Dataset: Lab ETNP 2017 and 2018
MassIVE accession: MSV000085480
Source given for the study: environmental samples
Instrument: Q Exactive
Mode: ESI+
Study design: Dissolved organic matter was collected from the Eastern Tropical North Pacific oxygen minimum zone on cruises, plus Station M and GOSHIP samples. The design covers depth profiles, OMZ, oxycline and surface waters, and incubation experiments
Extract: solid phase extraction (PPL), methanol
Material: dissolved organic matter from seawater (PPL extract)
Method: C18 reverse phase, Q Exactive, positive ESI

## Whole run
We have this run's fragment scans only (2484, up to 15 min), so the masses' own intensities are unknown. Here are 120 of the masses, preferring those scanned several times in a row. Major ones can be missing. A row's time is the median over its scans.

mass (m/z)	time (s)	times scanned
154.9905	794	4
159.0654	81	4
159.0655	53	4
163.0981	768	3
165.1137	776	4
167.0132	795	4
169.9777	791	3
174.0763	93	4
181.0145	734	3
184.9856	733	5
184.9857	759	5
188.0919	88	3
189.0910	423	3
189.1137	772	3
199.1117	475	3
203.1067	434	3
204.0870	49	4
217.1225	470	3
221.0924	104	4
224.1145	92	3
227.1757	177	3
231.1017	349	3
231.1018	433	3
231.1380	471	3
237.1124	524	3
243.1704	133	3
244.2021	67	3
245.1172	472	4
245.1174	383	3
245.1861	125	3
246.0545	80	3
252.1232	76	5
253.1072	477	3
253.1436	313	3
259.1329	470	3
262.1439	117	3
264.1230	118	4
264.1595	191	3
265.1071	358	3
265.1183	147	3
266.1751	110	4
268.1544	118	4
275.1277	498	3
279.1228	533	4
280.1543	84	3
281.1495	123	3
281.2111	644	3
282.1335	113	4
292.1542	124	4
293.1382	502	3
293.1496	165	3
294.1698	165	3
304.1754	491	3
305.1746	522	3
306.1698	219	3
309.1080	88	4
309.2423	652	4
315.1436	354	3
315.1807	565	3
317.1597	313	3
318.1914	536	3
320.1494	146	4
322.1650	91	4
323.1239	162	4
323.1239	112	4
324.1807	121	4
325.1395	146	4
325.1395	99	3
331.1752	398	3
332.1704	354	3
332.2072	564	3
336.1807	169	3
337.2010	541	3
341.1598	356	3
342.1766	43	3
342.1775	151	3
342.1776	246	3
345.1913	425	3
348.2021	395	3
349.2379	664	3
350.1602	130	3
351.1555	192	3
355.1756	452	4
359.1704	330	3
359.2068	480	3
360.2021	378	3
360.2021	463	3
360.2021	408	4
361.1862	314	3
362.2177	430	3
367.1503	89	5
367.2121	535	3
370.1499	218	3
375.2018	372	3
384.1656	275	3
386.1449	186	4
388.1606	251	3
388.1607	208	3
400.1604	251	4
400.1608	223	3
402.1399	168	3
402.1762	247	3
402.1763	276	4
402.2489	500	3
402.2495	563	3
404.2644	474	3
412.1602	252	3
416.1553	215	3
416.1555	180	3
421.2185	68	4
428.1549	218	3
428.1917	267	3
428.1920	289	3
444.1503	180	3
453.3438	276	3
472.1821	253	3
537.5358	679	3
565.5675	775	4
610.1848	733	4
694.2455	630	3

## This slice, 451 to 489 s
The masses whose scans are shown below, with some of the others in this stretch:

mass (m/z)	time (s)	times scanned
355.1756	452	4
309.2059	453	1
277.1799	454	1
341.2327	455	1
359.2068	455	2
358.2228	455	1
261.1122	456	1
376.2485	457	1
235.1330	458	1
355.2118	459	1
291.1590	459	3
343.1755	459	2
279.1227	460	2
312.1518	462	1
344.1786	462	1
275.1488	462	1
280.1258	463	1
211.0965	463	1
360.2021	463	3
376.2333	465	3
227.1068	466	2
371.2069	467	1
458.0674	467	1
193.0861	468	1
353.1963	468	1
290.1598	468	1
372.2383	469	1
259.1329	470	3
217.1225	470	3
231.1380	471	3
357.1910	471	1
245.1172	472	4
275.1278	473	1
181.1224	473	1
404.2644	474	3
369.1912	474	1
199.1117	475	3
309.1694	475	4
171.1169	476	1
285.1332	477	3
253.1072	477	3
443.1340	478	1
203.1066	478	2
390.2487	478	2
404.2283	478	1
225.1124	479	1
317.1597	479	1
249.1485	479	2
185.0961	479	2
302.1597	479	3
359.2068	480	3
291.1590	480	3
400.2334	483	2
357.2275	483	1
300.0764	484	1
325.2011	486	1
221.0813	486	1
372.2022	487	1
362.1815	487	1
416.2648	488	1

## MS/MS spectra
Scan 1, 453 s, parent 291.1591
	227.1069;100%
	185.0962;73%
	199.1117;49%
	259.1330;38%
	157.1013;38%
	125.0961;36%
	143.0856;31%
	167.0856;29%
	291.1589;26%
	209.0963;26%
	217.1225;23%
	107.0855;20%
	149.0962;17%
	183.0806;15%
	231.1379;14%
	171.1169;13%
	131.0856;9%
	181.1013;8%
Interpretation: Ion formula C17H23O4+; adduct and structure open. Confidence 1.00.
Assigned peaks:
  291.1589: C17H23O4+ precursor
  259.1330: C16H19O3+ (loss of CH4O)
  231.1379: C15H19O2+ (loss of C2H4O2)
  227.1069: C15H15O2+
  217.1225: C14H17O2+ (loss of C3H6O2)
  209.0963: C15H13O+
  199.1117: C14H15O+ (loss of C3H8O3)
  185.0962: C13H13O+
  181.1013: C14H13+
  171.1169: C13H15+
  157.1013: C12H13+
  149.0962: C10H13O+
  143.0856: C11H11+
  131.0856: C10H11+
  125.0961: C8H13O+
  107.0855: C8H11+

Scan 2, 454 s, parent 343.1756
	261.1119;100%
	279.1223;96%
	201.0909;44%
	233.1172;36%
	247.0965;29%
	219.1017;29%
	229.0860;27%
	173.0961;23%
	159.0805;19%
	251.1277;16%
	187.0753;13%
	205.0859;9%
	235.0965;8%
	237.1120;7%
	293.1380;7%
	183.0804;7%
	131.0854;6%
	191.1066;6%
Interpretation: Ion C17H27O7+, likely [M+H]+ of C17H26O7; structure open. Confidence 0.87.
Assigned peaks:
  293.1380: C16H21O5+
  279.1223: C15H19O5+
  261.1119: C15H17O4+
  251.1277: C14H19O4+ (loss of C3H8O3)
  247.0965: C14H15O4+
  237.1120: C13H17O4+
  233.1172: C14H17O3+
  229.0860: C14H13O3+
  191.1066: C12H15O2+
  187.0753: C12H11O2+
  183.0804: C13H11O+
  173.0961: C12H13O+
  159.0805: C11H11O+
  131.0854: C10H11+

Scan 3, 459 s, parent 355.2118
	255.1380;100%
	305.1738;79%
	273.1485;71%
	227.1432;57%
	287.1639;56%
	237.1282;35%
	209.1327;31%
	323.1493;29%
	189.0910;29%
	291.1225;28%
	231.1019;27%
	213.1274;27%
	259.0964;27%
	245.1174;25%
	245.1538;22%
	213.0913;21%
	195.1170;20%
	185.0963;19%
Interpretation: Ion formula C19H31O6+; adduct and structure open. Confidence 0.92.
Assigned peaks:
  305.1738: C18H25O4+
  287.1639: C18H23O3+
  273.1485: C17H21O3+
  255.1380: C17H19O2+
  245.1538: C16H21O2+
  237.1282: C17H17O+
  227.1432: C16H19O+
  209.1327: C16H17+
  195.1170: C15H15+
  189.0910: C12H13O2+
  185.0963: C13H13O+

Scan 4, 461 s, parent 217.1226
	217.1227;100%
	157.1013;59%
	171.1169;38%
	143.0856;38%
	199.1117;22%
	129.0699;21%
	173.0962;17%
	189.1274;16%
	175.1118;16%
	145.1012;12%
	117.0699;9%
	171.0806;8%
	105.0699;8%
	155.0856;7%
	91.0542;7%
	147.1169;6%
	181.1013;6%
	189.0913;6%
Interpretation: Ion formula C14H17O2+; adduct and structure open. Confidence 1.00.
Assigned peaks:
  217.1227: C14H17O2+ precursor
  199.1117: C14H15O+ (loss of H2O)
  189.1274: C13H17O+ (loss of CO)
  189.0913: C12H13O2+ (loss of C2H4)
  181.1013: C14H13+ (loss of 2 H2O)
  175.1118: C12H15O+ (loss of C2H2O)
  173.0962: C12H13O+ (loss of C2H4O)
  171.1169: C13H15+ (loss of CH2O2)
  171.0806: C12H11O+ (loss of C2H6O)
  157.1013: C12H13+ (loss of C2H4O2)
  155.0856: C12H11+ (loss of C2H6O2)
  147.1169: C11H15+ (loss of C3H2O2)
  145.1012: C11H13+ (loss of C3H4O2)
  143.0856: C11H11+ (loss of C3H6O2)
  129.0699: C10H9+ (loss of C4H8O2)
  117.0699: C9H9+
  105.0699: C8H9+
  91.0542: C7H7+

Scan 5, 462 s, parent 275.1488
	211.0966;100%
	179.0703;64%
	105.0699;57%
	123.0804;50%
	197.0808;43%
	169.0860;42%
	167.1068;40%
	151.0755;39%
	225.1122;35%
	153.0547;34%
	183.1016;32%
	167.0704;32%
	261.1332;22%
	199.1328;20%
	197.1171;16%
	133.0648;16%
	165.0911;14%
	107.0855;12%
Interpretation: Ion C13H23O6+, likely [M+H]+ of C13H22O6; structure open. Confidence 0.98.
Assigned peaks:
  261.1332: C12H21O6+ (loss of CH2)
  225.1122: C12H17O4+
  211.0966: C11H15O4+
  199.1328: C11H19O3+ (loss of C2H4O3)
  197.1171: C11H17O3+ (loss of C2H6O3)
  197.0808: C10H13O4+
  183.1016: C10H15O3+ (loss of C3H8O3)
  179.0703: C10H11O3+
  169.0860: C9H13O3+
  167.1068: C10H15O2+
  165.0911: C10H13O2+
  151.0755: C9H11O2+
  133.0648: C9H9O+
  123.0804: C8H11O+
  107.0855: C8H11+
  105.0699: C8H9+

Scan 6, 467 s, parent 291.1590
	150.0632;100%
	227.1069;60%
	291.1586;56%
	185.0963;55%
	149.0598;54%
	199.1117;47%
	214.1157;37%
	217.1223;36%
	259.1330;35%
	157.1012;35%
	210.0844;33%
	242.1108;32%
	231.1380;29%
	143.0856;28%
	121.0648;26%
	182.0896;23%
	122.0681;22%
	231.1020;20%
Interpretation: Ion formula probably C17H23O4+. Confidence 0.88.
Assigned peaks:
  291.1586: C17H23O4+ precursor
  259.1330: C16H19O3+ (loss of CH4O)
  231.1380: C15H19O2+ (loss of C2H4O2)
  231.1020: C14H15O3+ (loss of C3H8O)
  227.1069: C15H15O2+
  217.1223: C14H17O2+ (loss of C3H6O2)
  199.1117: C14H15O+ (loss of C3H8O3)
  185.0963: C13H13O+
  157.1012: C12H13+
  149.0598: C9H9O2+
  143.0856: C11H11+
  121.0648: C8H9O+

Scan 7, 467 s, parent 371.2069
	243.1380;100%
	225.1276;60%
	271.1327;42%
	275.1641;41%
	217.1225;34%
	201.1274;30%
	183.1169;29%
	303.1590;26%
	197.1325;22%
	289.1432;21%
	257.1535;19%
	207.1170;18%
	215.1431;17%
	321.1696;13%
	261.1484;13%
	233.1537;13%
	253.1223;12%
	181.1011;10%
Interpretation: Ion C19H31O7+, likely [M+H]+ of C19H30O7; structure open. Confidence 0.84.
Assigned peaks:
  321.1696: C18H25O5+
  303.1590: C18H23O4+
  289.1432: C17H21O4+
  275.1641: C17H23O3+
  271.1327: C17H19O3+
  261.1484: C16H21O3+
  257.1535: C17H21O2+
  253.1223: C17H17O2+
  243.1380: C16H19O2+
  233.1537: C15H21O2+
  225.1276: C16H17O+
  207.1170: C16H15+
  201.1274: C14H17O+
  197.1325: C15H17+
  183.1169: C14H15+
  181.1011: C14H13+

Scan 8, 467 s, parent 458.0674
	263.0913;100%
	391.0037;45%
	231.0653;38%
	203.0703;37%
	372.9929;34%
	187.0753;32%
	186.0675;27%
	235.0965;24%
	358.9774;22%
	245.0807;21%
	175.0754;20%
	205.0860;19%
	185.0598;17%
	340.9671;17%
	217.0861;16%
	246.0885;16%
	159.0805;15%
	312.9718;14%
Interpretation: Probably not a sample metabolite as such: calcium adduct ion, CaC16H22N2O9S+. Confidence 0.51.

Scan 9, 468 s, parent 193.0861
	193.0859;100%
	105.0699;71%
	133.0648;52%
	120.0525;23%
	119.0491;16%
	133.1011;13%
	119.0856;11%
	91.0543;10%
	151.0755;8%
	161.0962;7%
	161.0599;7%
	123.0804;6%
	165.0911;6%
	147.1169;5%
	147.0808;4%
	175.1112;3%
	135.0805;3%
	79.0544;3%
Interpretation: Ion formula C11H13O3+; adduct and structure open. Confidence 1.00.
Assigned peaks:
  193.0859: C11H13O3+ precursor
  165.0911: C10H13O2+ (loss of CO)
  161.0599: C10H9O2+ (loss of CH4O)
  151.0755: C9H11O2+ (loss of C2H2O)
  147.0808: C10H11O+ (loss of CH2O2)
  135.0805: C9H11O+ (loss of C2H2O2)
  133.0648: C9H9O+ (loss of C2H4O2)
  123.0804: C8H11O+ (loss of C3H2O2)
  119.0856: C9H11+ (loss of C2H2O3)
  119.0491: C8H7O+ (loss of C3H6O2)
  105.0699: C8H9+ (loss of C3H4O3)
  91.0543: C7H7+
  79.0544: C6H7+

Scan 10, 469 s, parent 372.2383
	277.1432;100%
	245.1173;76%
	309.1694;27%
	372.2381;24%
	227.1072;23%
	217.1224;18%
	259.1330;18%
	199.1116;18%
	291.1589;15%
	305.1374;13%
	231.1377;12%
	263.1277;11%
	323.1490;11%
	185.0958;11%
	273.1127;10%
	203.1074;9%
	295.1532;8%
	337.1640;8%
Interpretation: Ion C19H34NO6+, likely [M+NH4]+ of C19H30O6; structure open. Confidence 0.82.
Assigned peaks:
  372.2381: C19H34NO6+ precursor
  309.1694: C17H25O5+
  295.1532: C16H23O5+
  291.1589: C17H23O4+
  277.1432: C16H21O4+
  259.1330: C16H19O3+
  203.1074: C13H15O2+
  199.1116: C14H15O+
  185.0958: C13H13O+

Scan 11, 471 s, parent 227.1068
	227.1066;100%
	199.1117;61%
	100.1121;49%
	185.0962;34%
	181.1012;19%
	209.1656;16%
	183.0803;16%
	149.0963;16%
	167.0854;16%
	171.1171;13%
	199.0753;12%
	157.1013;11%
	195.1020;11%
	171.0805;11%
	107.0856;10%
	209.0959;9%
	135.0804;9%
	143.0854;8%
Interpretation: Ion formula C15H15O2+; adduct and structure open. Confidence 1.00.
Assigned peaks:
  227.1066: C15H15O2+ precursor
  209.0959: C15H13O+ (loss of H2O)
  199.1117: C14H15O+ (loss of CO)
  199.0753: C13H11O2+ (loss of C2H4)
  185.0962: C13H13O+ (loss of C2H2O)
  183.0803: C13H11O+ (loss of C2H4O)
  181.1012: C14H13+ (loss of CH2O2)
  171.1171: C13H15+ (loss of C2O2)
  171.0805: C12H11O+ (loss of C3H4O)
  167.0854: C13H11+ (loss of C2H4O2)
  157.1013: C12H13+ (loss of C3H2O2)
  143.0854: C11H11+ (loss of C4H4O2)
  135.0804: C9H11O+ (loss of C6H4O)
  107.0856: C8H11+

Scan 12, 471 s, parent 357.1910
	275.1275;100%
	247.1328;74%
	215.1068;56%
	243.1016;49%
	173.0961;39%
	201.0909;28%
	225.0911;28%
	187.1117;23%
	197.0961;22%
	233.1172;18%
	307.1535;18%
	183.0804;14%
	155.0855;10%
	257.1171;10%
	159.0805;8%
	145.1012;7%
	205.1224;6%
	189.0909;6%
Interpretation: Ion C18H29O7+, likely [M+H]+ of C18H28O7; structure open. Confidence 0.88.
Assigned peaks:
  307.1535: C17H23O5+
  275.1275: C16H19O4+
  257.1171: C16H17O3+
  247.1328: C15H19O3+
  243.1016: C15H15O3+
  225.0911: C15H13O2+
  205.1224: C13H17O2+
  189.0909: C12H13O2+
  187.1117: C13H15O+
  183.0804: C13H11O+
  173.0961: C12H13O+
  159.0805: C11H11O+
  155.0855: C12H11+
  145.1012: C11H13+

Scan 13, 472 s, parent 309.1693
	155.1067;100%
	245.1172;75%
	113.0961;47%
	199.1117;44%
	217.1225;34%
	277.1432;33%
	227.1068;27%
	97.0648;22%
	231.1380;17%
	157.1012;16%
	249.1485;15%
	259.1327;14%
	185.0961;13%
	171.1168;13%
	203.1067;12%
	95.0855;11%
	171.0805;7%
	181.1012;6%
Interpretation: Ion C17H25O5+, likely [M+H]+ of C17H24O5; structure open. Confidence 0.76.
Assigned peaks:
  277.1432: C16H21O4+ (loss of CH4O)
  259.1327: C16H19O3+
  249.1485: C15H21O3+ (loss of C2H4O2)
  245.1172: C15H17O3+
  231.1380: C15H19O2+ (loss of C2H6O3)
  227.1068: C15H15O2+
  217.1225: C14H17O2+ (loss of C3H8O3)
  203.1067: C13H15O2+
  199.1117: C14H15O+
  181.1012: C14H13+
  171.1168: C13H15+
  157.1012: C12H13+
  155.1067: C9H15O2+
  113.0961: C7H13O+
  97.0648: C6H9O+
  95.0855: C7H11+

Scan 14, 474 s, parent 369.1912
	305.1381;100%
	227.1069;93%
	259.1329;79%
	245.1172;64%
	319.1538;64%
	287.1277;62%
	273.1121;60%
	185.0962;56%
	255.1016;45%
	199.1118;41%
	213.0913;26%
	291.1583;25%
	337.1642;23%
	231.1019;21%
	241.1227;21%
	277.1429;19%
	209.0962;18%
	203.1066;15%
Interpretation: Ion formula C19H29O7+; adduct and structure open. Confidence 0.97.
Assigned peaks:
  337.1642: C18H25O6+ (loss of CH4O)
  319.1538: C18H23O5+
  305.1381: C17H21O5+
  291.1583: C17H23O4+ (loss of C2H6O3)
  287.1277: C17H19O4+
  277.1429: C16H21O4+ (loss of C3H8O3)
  273.1121: C16H17O4+
  259.1329: C16H19O3+
  255.1016: C16H15O3+
  241.1227: C16H17O2+
  203.1066: C13H15O2+
  199.1118: C14H15O+
  185.0962: C13H13O+

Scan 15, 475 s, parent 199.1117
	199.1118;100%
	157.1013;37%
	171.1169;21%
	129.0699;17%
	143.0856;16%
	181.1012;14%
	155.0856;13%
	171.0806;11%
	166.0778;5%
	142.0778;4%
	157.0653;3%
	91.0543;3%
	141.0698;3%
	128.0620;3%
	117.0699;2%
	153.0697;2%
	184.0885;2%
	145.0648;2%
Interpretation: Ion formula C14H15O+; adduct and structure open. Confidence 1.00.
Assigned peaks:
  199.1118: C14H15O+ precursor
  181.1012: C14H13+ (loss of H2O)
  171.1169: C13H15+ (loss of CO)
  171.0806: C12H11O+ (loss of C2H4)
  166.0778: C13H10+•
  157.1013: C12H13+ (loss of C2H2O)
  157.0653: C11H9O+ (loss of C3H6)
  155.0856: C12H11+ (loss of C2H4O)
  153.0697: C12H9+ (loss of C2H6O)
  145.0648: C10H9O+ (loss of C4H6)
  143.0856: C11H11+ (loss of C3H4O)
  141.0698: C11H9+ (loss of C3H6O)
  129.0699: C10H9+ (loss of C4H6O)
  117.0699: C9H9+ (loss of C5H6O)
  91.0543: C7H7+

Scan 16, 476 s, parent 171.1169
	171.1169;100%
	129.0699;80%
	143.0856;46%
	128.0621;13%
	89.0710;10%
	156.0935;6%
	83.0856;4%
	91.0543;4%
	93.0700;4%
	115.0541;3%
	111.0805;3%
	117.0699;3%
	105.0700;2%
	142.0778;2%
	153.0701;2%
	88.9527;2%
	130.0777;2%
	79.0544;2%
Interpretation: Ion formula C13H15+; adduct and structure open. Confidence 0.99.
Assigned peaks:
  171.1169: C13H15+ precursor
  143.0856: C11H11+ (loss of C2H4)
  129.0699: C10H9+ (loss of C3H6)
  128.0621: C10H8+•
  115.0541: C9H7+ (loss of C4H8)
  93.0700: C7H9+ (loss of C6H6)
  91.0543: C7H7+ (loss of C6H8)
  83.0856: C6H11+ (loss of C7H4)

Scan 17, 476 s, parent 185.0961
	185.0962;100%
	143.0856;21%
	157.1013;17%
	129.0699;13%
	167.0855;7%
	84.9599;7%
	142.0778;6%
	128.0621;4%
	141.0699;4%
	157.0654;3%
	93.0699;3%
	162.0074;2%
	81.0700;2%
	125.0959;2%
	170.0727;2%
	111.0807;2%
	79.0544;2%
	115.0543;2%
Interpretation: Ion formula C13H13O+; adduct and structure open. Confidence 1.00.
Assigned peaks:
  185.0962: C13H13O+ precursor
  167.0855: C13H11+ (loss of H2O)
  157.1013: C12H13+ (loss of CO)
  157.0654: C11H9O+ (loss of C2H4)
  143.0856: C11H11+ (loss of C2H2O)
  142.0778: C11H10+•
  141.0699: C11H9+ (loss of C2H4O)
  129.0699: C10H9+ (loss of C3H4O)
  128.0621: C10H8+•
  115.0543: C9H7+ (loss of C4H6O)
  93.0699: C7H9+ (loss of C6H4O)
  81.0700: C6H9+
  79.0544: C6H7+

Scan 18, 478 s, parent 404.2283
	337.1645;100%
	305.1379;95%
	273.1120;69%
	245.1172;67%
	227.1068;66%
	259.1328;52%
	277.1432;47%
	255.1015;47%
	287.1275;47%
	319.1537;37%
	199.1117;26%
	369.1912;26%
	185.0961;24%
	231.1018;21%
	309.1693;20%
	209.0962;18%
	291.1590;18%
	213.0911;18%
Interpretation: Ion C19H34NO8+, likely [M+NH4]+ of C19H30O8; structure open. Confidence 0.99.
Assigned peaks:
  369.1912: C19H29O7+ (loss of H2O + NH3)
  337.1645: C18H25O6+
  319.1537: C18H23O5+
  309.1693: C17H25O5+
  305.1379: C17H21O5+
  291.1590: C17H23O4+
  287.1275: C17H19O4+
  277.1432: C16H21O4+
  273.1120: C16H17O4+
  259.1328: C16H19O3+
  213.0911: C14H13O2+
  209.0962: C15H13O+
  199.1117: C14H15O+
  185.0961: C13H13O+

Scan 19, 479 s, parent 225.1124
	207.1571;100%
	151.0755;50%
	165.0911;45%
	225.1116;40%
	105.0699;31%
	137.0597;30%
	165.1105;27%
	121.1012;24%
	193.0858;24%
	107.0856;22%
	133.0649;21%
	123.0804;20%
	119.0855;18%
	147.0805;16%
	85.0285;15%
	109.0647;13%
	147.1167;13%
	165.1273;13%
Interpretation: Ion formula C12H17O4+; adduct and structure open. Confidence 1.00.
Assigned peaks:
  225.1116: C12H17O4+ precursor
  193.0858: C11H13O3+ (loss of CH4O)
  165.0911: C10H13O2+ (loss of C2H4O2)
  151.0755: C9H11O2+ (loss of C3H6O2)
  147.1167: C11H15+ (loss of CH2O4)
  147.0805: C10H11O+ (loss of C2H6O3)
  137.0597: C8H9O2+ (loss of C4H8O2)
  133.0649: C9H9O+ (loss of C3H8O3)
  123.0804: C8H11O+
  121.1012: C9H13+
  119.0855: C9H11+
  109.0647: C7H9O+
  107.0856: C8H11+
  105.0699: C8H9+
  85.0285: C4H5O2+

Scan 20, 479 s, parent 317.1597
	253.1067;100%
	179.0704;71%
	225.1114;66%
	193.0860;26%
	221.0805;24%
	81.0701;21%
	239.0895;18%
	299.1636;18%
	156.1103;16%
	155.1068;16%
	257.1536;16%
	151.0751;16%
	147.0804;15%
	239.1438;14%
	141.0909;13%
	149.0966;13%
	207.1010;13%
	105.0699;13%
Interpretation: Ion C15H25O7+, likely [M+H]+ of C15H24O7; structure open. Confidence 0.86.
Assigned peaks:
  253.1067: C13H17O5+
  225.1114: C12H17O4+ (loss of C3H8O3)
  221.0805: C12H13O4+
  207.1010: C12H15O3+
  155.1068: C9H15O2+
  151.0751: C9H11O2+
  149.0966: C10H13O+
  147.0804: C10H11O+
  141.0909: C8H13O2+
  105.0699: C8H9+
  81.0701: C6H9+

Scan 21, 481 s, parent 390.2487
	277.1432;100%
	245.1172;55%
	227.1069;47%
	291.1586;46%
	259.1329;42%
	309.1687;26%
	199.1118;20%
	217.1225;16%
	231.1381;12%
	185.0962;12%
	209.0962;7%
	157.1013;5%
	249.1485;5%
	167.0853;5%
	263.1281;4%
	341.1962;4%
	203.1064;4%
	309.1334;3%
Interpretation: Ion C19H36NO7+, likely [M+NH4]+ of C19H32O7; structure open. Confidence 0.97.
Assigned peaks:
  309.1687: C17H25O5+
  291.1586: C17H23O4+
  277.1432: C16H21O4+
  259.1329: C16H19O3+
  209.0962: C15H13O+
  199.1118: C14H15O+
  185.0962: C13H13O+
  167.0853: C13H11+
  157.1013: C12H13+

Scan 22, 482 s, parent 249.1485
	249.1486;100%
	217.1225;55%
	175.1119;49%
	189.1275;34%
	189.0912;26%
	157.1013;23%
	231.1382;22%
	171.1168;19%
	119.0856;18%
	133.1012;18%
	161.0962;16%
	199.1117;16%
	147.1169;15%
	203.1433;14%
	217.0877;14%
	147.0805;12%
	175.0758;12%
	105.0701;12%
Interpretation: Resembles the [M+H]+ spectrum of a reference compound (CC1C(=O)OC2C1CCC1(C)C(=O)C(=O)C(O)C(C)C21, m/z 281.1384); the precursor differs by -O2. Likely C15H20O3, observed as [M+H]+. The link is tentative.
Assigned peaks:
  249.1486: C15H21O3+ precursor
  231.1382: C15H19O2+ (loss of H2O)
  217.1225: C14H17O2+ (loss of CH4O)
  203.1433: C14H19O+ (loss of CH2O2)
  199.1117: C14H15O+
  189.1275: C13H17O+ (loss of C2H4O2)
  189.0912: C12H13O2+ (loss of C3H8O)
  175.1119: C12H15O+ (loss of C3H6O2)
  175.0758: C11H11O2+ (loss of C4H10O)
  171.1168: C13H15+ (loss of C2H6O3)
  161.0962: C11H13O+ (loss of C4H8O2)
  157.1013: C12H13+ (loss of C3H8O3)
  147.1169: C11H15+
  147.0805: C10H11O+
  133.1012: C10H13+
  119.0856: C9H11+
  105.0701: C8H9+

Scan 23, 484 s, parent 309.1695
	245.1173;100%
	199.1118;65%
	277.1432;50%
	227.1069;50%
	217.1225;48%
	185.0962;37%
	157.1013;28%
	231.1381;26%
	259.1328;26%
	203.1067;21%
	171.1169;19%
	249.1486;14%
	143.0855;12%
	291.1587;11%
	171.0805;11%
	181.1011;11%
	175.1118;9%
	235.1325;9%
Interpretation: Ion formula C17H25O5+; adduct and structure open. Confidence 1.00.
Assigned peaks:
  291.1587: C17H23O4+ (loss of H2O)
  277.1432: C16H21O4+ (loss of CH4O)
  259.1328: C16H19O3+
  249.1486: C15H21O3+ (loss of C2H4O2)
  245.1173: C15H17O3+
  235.1325: C14H19O3+ (loss of C3H6O2)
  231.1381: C15H19O2+ (loss of C2H6O3)
  227.1069: C15H15O2+
  217.1225: C14H17O2+ (loss of C3H8O3)
  203.1067: C13H15O2+
  199.1118: C14H15O+
  181.1011: C14H13+
  175.1118: C12H15O+
  171.1169: C13H15+
  157.1013: C12H13+
  143.0855: C11H11+

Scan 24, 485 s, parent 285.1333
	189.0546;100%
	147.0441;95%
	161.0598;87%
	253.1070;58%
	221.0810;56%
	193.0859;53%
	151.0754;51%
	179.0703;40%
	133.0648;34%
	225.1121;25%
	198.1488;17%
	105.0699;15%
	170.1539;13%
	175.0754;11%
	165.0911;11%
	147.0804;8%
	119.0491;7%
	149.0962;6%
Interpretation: Ion C14H21O6+, likely [M+H]+ of C14H20O6; structure open. Confidence 0.96.
Assigned peaks:
  253.1070: C13H17O5+ (loss of CH4O)
  225.1121: C12H17O4+ (loss of C2H4O2)
  221.0810: C12H13O4+
  193.0859: C11H13O3+ (loss of C3H8O3)
  189.0546: C11H9O3+
  179.0703: C10H11O3+
  175.0754: C11H11O2+
  165.0911: C10H13O2+
  151.0754: C9H11O2+
  149.0962: C10H13O+
  147.0804: C10H11O+
  147.0441: C9H7O2+
  133.0648: C9H9O+
  119.0491: C8H7O+
  105.0699: C8H9+

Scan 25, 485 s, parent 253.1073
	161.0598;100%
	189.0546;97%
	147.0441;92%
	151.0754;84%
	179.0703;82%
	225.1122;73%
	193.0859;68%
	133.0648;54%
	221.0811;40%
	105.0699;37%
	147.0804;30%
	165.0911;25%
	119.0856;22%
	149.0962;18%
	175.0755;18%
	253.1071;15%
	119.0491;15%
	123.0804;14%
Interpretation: Ion formula C13H17O5+; adduct and structure open. Confidence 1.00.
Assigned peaks:
  253.1071: C13H17O5+ precursor
  225.1122: C12H17O4+ (loss of CO)
  221.0811: C12H13O4+ (loss of CH4O)
  193.0859: C11H13O3+ (loss of C2H4O2)
  189.0546: C11H9O3+
  179.0703: C10H11O3+ (loss of C3H6O2)
  175.0755: C11H11O2+ (loss of C2H6O3)
  165.0911: C10H13O2+ (loss of C3H4O3)
  161.0598: C10H9O2+ (loss of C3H8O3)
  151.0754: C9H11O2+
  149.0962: C10H13O+
  147.0804: C10H11O+
  147.0441: C9H7O2+
  133.0648: C9H9O+
  123.0804: C8H11O+
  119.0856: C9H11+
  119.0491: C8H7O+
  105.0699: C8H9+

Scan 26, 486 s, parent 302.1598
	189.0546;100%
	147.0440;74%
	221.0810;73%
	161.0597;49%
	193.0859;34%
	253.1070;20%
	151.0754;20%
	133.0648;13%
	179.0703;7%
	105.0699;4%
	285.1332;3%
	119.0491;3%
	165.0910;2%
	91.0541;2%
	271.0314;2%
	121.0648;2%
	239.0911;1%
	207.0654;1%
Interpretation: Ion C14H24NO6+, likely [M+NH4]+ of C14H20O6; structure open. Confidence 0.99.
Assigned peaks:
  253.1070: C13H17O5+
  221.0810: C12H13O4+
  193.0859: C11H13O3+
  189.0546: C11H9O3+
  161.0597: C10H9O2+
  151.0754: C9H11O2+
  147.0440: C9H7O2+
  133.0648: C9H9O+
  105.0699: C8H9+

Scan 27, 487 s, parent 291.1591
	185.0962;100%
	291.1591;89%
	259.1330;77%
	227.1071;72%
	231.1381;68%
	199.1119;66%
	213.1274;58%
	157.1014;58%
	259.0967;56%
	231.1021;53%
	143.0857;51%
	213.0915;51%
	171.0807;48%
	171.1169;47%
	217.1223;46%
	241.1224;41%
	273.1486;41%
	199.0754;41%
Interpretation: Ion formula C17H23O4+; adduct and structure open. Confidence 1.00.
Assigned peaks:
  291.1591: C17H23O4+ precursor
  273.1486: C17H21O3+ (loss of H2O)
  259.1330: C16H19O3+ (loss of CH4O)
  241.1224: C16H17O2+
  231.1381: C15H19O2+ (loss of C2H4O2)
  231.1021: C14H15O3+ (loss of C3H8O)
  227.1071: C15H15O2+
  217.1223: C14H17O2+ (loss of C3H6O2)
  213.1274: C15H17O+ (loss of C2H6O3)
  213.0915: C14H13O2+
  199.1119: C14H15O+ (loss of C3H8O3)
  185.0962: C13H13O+
  171.1169: C13H15+
  171.0807: C12H11O+
  157.1014: C12H13+
  143.0857: C11H11+

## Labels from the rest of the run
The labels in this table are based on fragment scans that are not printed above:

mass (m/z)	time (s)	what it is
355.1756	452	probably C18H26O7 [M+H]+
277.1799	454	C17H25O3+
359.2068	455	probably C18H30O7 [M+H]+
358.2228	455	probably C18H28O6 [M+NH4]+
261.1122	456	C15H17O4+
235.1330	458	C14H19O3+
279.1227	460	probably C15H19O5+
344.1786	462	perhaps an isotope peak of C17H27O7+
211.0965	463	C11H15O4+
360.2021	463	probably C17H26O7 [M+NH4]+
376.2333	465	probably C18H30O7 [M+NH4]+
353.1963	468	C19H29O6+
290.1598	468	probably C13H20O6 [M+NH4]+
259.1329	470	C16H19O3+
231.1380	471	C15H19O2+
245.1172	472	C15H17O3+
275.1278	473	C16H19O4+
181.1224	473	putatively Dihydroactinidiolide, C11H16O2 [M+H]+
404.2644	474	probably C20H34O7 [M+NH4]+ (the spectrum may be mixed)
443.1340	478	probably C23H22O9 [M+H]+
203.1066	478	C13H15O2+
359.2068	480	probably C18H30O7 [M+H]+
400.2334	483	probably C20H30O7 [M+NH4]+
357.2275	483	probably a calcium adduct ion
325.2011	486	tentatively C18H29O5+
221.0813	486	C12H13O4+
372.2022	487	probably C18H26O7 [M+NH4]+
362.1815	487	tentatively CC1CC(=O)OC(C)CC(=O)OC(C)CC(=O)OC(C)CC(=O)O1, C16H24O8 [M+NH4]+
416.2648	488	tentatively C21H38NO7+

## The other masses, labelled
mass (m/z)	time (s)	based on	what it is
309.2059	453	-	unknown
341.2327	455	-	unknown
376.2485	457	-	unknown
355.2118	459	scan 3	C19H31O6+
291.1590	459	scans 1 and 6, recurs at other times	C17H23O4+ (perhaps background, or a peak's tail)
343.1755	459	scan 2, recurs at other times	probably C17H26O7 [M+H]+ (perhaps background, or a peak's tail)
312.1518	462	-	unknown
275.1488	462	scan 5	probably C13H22O6 [M+H]+
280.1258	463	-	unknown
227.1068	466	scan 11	C15H15O2+
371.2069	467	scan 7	probably C19H30O7 [M+H]+
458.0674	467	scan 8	probably a calcium adduct ion
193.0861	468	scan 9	C11H13O3+
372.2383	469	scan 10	probably C19H30O6 [M+NH4]+
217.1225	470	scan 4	C14H17O2+
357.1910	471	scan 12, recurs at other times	probably C18H28O7 [M+H]+ (perhaps background, or a peak's tail)
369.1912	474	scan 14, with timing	probably [M+H-H2O]+ of the molecule that gives 404.2283 (C19H30O8)
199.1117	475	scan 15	C14H15O+
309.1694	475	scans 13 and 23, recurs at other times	probably C17H24O5 [M+H]+ (perhaps background, or a peak's tail)
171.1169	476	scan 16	C13H15+
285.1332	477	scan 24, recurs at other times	probably C14H20O6 [M+H]+ (perhaps background, or a peak's tail)
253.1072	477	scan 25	C13H17O5+
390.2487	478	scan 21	probably C19H32O7 [M+NH4]+
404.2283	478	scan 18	probably C19H30O8 [M+NH4]+
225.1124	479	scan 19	C12H17O4+
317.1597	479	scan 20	probably C15H24O7 [M+H]+
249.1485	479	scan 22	probably C15H20O3 [M+H]+
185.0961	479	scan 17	C13H13O+
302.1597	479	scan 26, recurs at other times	probably C14H20O6 [M+NH4]+ (perhaps background, or a peak's tail)
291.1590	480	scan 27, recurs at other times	C17H23O4+ (perhaps background, or a peak's tail)
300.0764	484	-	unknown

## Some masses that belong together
- At 478 s, 2 masses probably come from one molecule, C19H30O8: 404.2283 [M+NH4]+ and 369.1912 [M+H-H2O]+.